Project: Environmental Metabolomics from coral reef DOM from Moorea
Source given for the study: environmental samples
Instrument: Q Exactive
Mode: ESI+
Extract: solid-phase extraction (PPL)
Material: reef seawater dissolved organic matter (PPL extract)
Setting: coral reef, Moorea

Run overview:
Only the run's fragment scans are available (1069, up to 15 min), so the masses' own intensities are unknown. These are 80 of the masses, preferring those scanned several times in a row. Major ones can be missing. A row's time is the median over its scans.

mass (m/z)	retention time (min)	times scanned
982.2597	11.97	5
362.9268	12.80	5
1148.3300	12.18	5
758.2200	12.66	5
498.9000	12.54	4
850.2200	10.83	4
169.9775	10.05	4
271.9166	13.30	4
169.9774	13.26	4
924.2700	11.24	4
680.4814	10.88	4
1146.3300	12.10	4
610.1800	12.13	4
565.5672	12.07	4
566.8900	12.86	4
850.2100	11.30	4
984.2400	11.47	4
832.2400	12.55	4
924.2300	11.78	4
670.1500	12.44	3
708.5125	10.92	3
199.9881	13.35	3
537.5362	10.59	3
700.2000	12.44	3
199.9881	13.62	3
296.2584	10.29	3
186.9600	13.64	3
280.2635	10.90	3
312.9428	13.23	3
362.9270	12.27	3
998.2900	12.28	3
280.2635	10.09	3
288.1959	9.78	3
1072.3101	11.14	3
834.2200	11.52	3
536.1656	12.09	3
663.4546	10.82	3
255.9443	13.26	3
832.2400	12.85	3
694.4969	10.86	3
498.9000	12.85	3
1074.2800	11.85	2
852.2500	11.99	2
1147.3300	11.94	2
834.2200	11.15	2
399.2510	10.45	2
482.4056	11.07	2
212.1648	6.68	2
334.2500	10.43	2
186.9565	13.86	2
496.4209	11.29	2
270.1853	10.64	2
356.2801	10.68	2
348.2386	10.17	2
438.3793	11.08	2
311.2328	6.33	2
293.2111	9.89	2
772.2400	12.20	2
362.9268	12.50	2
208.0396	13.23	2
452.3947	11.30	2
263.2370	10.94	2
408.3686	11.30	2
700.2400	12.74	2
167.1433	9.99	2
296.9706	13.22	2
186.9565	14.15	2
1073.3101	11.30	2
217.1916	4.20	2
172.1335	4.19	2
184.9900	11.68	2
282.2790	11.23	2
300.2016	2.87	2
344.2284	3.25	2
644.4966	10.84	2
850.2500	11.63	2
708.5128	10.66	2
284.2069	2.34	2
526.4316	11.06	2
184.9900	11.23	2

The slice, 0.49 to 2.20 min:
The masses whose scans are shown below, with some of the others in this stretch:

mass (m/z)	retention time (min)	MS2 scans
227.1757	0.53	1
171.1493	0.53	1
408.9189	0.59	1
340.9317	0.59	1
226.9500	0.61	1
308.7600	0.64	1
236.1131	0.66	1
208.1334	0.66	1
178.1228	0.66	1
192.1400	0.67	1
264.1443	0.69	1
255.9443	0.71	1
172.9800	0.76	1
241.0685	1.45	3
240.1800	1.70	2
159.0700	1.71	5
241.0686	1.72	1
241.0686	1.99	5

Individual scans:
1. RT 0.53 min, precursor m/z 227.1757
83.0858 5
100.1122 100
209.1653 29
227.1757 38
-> The ion is C12H23N2O2+. Estimated probability 1.00.
Fragment ions: 83.0858 = C6H11+; 100.1122 = C6H14N+; 209.1653 = C12H21N2O+ (H2O lost); 227.1757 = C12H23N2O2+ (precursor)

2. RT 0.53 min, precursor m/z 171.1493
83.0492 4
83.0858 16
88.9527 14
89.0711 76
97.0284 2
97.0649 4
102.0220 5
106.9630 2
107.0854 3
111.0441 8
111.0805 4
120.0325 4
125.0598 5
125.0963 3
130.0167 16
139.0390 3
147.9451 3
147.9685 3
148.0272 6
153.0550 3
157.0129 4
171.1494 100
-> C9H19N2O+; most likely C9H18N2O as [M+H]+. No structure assigned. Estimated probability 0.93.
Fragment ions: 83.0492 = C5H7O+ (C4H12N2 lost); 83.0858 = C6H11+ (C3H8N2O lost); 89.0711 = C3H9N2O+ (C6H10 lost); 97.0649 = C6H9O+ (C3H10N2 lost); 111.0805 = C7H11O+ (C2H8N2 lost); 171.1494 = C9H19N2O+ (precursor)

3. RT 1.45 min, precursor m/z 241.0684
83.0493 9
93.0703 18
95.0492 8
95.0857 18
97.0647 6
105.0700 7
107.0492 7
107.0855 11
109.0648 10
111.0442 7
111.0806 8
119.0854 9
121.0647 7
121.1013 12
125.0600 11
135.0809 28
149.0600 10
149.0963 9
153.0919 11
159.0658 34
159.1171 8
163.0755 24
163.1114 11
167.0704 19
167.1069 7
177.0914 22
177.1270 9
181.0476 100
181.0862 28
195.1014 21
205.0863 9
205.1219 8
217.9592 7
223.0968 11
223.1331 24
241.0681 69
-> [M+Na]+ of C9H14O6; a weak lead is triacetin, CC(=O)OCC(COC(C)=O)OC(C)=O or something close to it. Estimated probability 0.61.
Fragment ions: 83.0493 = C5H7O+; 93.0703 = C7H9+; 95.0492 = C6H7O+; 95.0857 = C7H11+; 97.0647 = C6H9O+; 105.0700 = C8H9+; 107.0492 = C7H7O+; 109.0648 = C7H9O+; 111.0442 = C6H7O2+; 111.0806 = C7H11O+; 121.0647 = C8H9O+; 125.0600 = C7H9O2+; 149.0600 = C9H9O2+; 159.0658 = C7H11O4+ (C2H3NaO2 lost); 167.0704 = C9H11O3+; 181.0476 = C7H10NaO4+ (C2H4O2 lost); 241.0681 = C9H14NaO6+ (precursor)

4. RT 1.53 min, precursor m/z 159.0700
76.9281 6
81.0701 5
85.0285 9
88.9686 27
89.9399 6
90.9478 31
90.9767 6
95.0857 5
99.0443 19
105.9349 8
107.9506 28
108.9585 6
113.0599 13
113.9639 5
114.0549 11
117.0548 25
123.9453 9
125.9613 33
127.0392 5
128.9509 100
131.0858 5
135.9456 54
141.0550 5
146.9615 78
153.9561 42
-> Reads as inorganic or metal-containing ion. A better scan would help confirm this. Estimated probability 0.78.

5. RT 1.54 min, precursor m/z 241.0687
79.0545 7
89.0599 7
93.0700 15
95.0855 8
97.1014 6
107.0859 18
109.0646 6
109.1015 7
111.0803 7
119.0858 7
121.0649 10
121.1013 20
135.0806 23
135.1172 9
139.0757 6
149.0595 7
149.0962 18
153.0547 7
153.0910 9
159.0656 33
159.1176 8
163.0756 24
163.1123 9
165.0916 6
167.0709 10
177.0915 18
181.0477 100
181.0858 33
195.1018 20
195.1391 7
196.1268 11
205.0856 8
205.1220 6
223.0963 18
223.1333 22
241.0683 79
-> [M+Na]+ of C9H14O6; a weak lead is triacetin, CC(=O)OCC(COC(C)=O)OC(C)=O or something close to it. Estimated probability 0.61.
Fragment ions: 79.0545 = C6H7+; 89.0599 = C4H9O2+; 93.0700 = C7H9+; 95.0855 = C7H11+; 109.0646 = C7H9O+; 111.0803 = C7H11O+; 121.0649 = C8H9O+; 139.0757 = C8H11O2+; 149.0595 = C9H9O2+; 153.0547 = C8H9O3+; 159.0656 = C7H11O4+ (C2H3NaO2 lost); 167.0709 = C9H11O3+; 181.0477 = C7H10NaO4+ (C2H4O2 lost); 241.0683 = C9H14NaO6+ (precursor)

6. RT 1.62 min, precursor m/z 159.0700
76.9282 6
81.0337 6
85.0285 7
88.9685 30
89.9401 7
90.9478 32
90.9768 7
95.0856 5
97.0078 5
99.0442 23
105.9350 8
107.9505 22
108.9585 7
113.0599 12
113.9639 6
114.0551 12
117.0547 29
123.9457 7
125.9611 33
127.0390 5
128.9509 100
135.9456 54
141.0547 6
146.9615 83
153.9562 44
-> Reads as inorganic or metal-containing ion. A better scan would help confirm this. Estimated probability 0.78.

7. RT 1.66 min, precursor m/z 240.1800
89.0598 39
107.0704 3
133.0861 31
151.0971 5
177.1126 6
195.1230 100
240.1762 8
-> Likely 3,6,9,12-Tetraoxatetradecan-1-ol, CCOCCOCCOCCOCCO (C10H22O5, [M+NH4]+). Estimated probability 0.73. Likely class: Organooxygen compounds.
Structure candidates for C10H22O5 [M+NH4]+, most likely first: 3,6,9,12-Tetraoxatetradecan-1-ol, CCOCCOCCOCCOCCO, p=0.73; other, p=0.27
Fragment ions: 89.0598 = C4H9O2+; 151.0971 = C6H15O4+ (C4H11NO lost); 177.1126 = C8H17O4+; 195.1230 = C8H19O5+ (C2H7N lost)

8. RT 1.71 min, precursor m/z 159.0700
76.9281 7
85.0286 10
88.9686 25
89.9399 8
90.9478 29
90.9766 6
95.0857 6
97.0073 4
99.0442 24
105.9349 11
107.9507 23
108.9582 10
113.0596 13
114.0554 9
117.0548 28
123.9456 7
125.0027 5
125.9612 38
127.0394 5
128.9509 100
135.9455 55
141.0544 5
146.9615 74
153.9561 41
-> Reads as inorganic or metal-containing ion. A better scan would help confirm this. Estimated probability 0.78.

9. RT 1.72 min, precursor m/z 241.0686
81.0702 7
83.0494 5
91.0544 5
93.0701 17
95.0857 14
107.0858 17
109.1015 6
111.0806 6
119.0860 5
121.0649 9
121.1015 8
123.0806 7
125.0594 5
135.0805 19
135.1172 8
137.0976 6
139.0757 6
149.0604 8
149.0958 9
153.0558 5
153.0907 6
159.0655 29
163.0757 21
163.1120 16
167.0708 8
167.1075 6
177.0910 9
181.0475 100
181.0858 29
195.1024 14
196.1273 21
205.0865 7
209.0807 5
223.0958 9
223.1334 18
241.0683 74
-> [M+Na]+ of C9H14O6; a weak lead is triacetin, CC(=O)OCC(COC(C)=O)OC(C)=O or something close to it. Estimated probability 0.62.
Fragment ions: 81.0702 = C6H9+; 83.0494 = C5H7O+; 91.0544 = C7H7+; 93.0701 = C7H9+; 95.0857 = C7H11+; 111.0806 = C7H11O+; 121.0649 = C8H9O+; 123.0806 = C8H11O+; 125.0594 = C7H9O2+; 139.0757 = C8H11O2+; 149.0604 = C9H9O2+; 153.0558 = C8H9O3+; 159.0655 = C7H11O4+ (C2H3NaO2 lost); 167.0708 = C9H11O3+; 181.0475 = C7H10NaO4+ (C2H4O2 lost); 241.0683 = C9H14NaO6+ (precursor)

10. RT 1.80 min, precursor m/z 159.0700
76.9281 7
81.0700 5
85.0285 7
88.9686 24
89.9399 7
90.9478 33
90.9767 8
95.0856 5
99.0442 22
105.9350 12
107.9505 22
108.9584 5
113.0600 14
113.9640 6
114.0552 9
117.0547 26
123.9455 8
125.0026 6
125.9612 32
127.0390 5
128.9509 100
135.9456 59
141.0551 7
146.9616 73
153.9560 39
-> Reads as inorganic or metal-containing ion. A better scan would help confirm this. Estimated probability 0.78.

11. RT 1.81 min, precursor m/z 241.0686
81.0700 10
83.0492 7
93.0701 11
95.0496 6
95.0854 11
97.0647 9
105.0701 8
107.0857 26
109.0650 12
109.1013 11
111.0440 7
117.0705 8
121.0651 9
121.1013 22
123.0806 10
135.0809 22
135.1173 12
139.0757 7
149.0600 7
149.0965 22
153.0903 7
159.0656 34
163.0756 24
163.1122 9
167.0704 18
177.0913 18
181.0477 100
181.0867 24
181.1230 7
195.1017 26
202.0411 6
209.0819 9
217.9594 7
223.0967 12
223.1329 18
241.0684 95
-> Likely triacetin, CC(=O)OCC(COC(C)=O)OC(C)=O or a close isomer (C9H14O6, [M+Na]+). Estimated probability 0.82.
Structure candidates for C9H14O6 [M+Na]+, most likely first: triacetin, CC(=O)OCC(COC(C)=O)OC(C)=O, p=0.34; other, p=0.66
Fragment ions: 81.0700 = C6H9+; 83.0492 = C5H7O+; 93.0701 = C7H9+; 95.0496 = C6H7O+; 95.0854 = C7H11+; 97.0647 = C6H9O+; 105.0701 = C8H9+; 109.0650 = C7H9O+; 111.0440 = C6H7O2+; 121.0651 = C8H9O+; 123.0806 = C8H11O+; 139.0757 = C8H11O2+; 149.0600 = C9H9O2+; 159.0656 = C7H11O4+ (C2H3NaO2 lost); 167.0704 = C9H11O3+; 181.0477 = C7H10NaO4+ (C2H4O2 lost); 241.0684 = C9H14NaO6+ (precursor)

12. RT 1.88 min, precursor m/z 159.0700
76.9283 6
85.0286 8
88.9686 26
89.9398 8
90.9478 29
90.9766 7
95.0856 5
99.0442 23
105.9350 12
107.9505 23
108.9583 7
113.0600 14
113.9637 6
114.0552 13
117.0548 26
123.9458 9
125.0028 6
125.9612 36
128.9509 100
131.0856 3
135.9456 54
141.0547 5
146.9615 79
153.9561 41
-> Reads as inorganic or metal-containing ion. A better scan would help confirm this. Estimated probability 0.78.

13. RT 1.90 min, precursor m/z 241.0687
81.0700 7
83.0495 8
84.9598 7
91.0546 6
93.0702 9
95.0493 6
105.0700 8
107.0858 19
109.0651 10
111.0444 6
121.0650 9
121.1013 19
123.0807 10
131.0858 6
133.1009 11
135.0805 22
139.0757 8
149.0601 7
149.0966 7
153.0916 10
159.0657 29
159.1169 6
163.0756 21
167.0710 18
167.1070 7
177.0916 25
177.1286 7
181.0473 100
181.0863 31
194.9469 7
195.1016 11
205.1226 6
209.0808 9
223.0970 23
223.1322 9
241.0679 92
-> Likely triacetin, CC(=O)OCC(COC(C)=O)OC(C)=O or a close isomer (C9H14O6, [M+Na]+). Estimated probability 0.82.
Structure candidates for C9H14O6 [M+Na]+, most likely first: triacetin, CC(=O)OCC(COC(C)=O)OC(C)=O, p=0.34; other, p=0.66
Fragment ions: 81.0700 = C6H9+; 83.0495 = C5H7O+; 91.0546 = C7H7+; 93.0702 = C7H9+; 95.0493 = C6H7O+; 105.0700 = C8H9+; 109.0651 = C7H9O+; 111.0444 = C6H7O2+; 121.0650 = C8H9O+; 123.0807 = C8H11O+; 139.0757 = C8H11O2+; 149.0601 = C9H9O2+; 159.0657 = C7H11O4+ (C2H3NaO2 lost); 167.0710 = C9H11O3+; 181.0473 = C7H10NaO4+ (C2H4O2 lost); 241.0679 = C9H14NaO6+ (precursor)

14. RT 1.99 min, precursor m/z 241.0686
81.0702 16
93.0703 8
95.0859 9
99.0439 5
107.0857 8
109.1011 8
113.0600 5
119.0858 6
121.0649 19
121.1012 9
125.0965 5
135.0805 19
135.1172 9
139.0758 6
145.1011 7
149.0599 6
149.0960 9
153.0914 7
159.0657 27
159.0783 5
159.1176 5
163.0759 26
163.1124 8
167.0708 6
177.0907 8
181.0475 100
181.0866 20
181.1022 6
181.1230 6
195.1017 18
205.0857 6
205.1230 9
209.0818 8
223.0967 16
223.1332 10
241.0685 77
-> [M+Na]+ of C9H14O6; a weak lead is triacetin, CC(=O)OCC(COC(C)=O)OC(C)=O or something close to it. Estimated probability 0.62.
Fragment ions: 81.0702 = C6H9+; 93.0703 = C7H9+; 95.0859 = C7H11+; 99.0439 = C5H7O2+; 113.0600 = C6H9O2+; 121.0649 = C8H9O+; 139.0758 = C8H11O2+; 149.0599 = C9H9O2+; 159.0657 = C7H11O4+ (C2H3NaO2 lost); 167.0708 = C9H11O3+; 181.0475 = C7H10NaO4+ (C2H4O2 lost); 241.0685 = C9H14NaO6+ (precursor)

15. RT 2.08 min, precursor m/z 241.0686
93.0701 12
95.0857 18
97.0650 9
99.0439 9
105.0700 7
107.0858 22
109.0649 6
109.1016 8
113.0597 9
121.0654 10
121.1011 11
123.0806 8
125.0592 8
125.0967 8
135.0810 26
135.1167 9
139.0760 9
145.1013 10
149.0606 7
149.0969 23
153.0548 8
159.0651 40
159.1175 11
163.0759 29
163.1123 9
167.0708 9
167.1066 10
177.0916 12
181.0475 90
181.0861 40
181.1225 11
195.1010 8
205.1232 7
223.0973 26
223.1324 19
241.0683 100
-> [M+Na]+ of C9H14O6; a weak lead is triacetin, CC(=O)OCC(COC(C)=O)OC(C)=O or something close to it.

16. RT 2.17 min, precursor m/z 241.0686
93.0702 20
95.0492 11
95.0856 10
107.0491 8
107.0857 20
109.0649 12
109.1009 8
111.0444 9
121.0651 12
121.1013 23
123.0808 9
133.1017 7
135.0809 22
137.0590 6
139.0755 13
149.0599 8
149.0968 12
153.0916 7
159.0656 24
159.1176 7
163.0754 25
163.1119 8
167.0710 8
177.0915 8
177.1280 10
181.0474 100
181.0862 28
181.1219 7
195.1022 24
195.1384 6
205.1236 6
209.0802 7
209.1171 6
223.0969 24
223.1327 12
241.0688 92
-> [M+Na]+ of C9H14O6; a weak lead is triacetin, CC(=O)OCC(COC(C)=O)OC(C)=O or something close to it. Estimated probability 0.62.
Fragment ions: 93.0702 = C7H9+; 95.0492 = C6H7O+; 95.0856 = C7H11+; 107.0491 = C7H7O+; 109.0649 = C7H9O+; 111.0444 = C6H7O2+; 121.0651 = C8H9O+; 123.0808 = C8H11O+; 137.0590 = C8H9O2+; 139.0755 = C8H11O2+; 149.0599 = C9H9O2+; 159.0656 = C7H11O4+ (C2H3NaO2 lost); 167.0710 = C9H11O3+; 181.0474 = C7H10NaO4+ (C2H4O2 lost); 241.0688 = C9H14NaO6+ (precursor)

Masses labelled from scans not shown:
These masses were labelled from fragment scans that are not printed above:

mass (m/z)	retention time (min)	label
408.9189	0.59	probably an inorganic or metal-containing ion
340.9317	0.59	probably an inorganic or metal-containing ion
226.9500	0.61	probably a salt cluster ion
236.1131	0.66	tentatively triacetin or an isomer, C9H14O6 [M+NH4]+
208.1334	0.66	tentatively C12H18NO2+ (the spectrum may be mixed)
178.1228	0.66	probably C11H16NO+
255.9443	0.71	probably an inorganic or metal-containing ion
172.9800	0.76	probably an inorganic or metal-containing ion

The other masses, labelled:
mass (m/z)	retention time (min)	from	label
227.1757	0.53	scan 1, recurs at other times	C12H23N2O2+ (perhaps background, or a peak's tail)
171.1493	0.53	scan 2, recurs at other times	probably C9H18N2O [M+H]+ (perhaps background, or a peak's tail)
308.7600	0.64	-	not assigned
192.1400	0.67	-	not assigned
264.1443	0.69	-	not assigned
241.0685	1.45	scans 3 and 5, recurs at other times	tentatively triacetin or an isomer, C9H14O6 [M+Na]+ (perhaps background, or a peak's tail)
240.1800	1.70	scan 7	likely 3,6,9,12-Tetraoxatetradecan-1-ol, C10H22O5 [M+NH4]+, usually a lab contaminant
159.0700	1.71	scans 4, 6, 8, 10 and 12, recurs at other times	probably an inorganic or metal-containing ion (perhaps background, or a peak's tail)
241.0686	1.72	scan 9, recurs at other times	tentatively triacetin or an isomer, C9H14O6 [M+Na]+ (perhaps background, or a peak's tail)
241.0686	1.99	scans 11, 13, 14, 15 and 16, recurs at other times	likely triacetin or an isomer, C9H14O6 [M+Na]+ (perhaps background, or a peak's tail)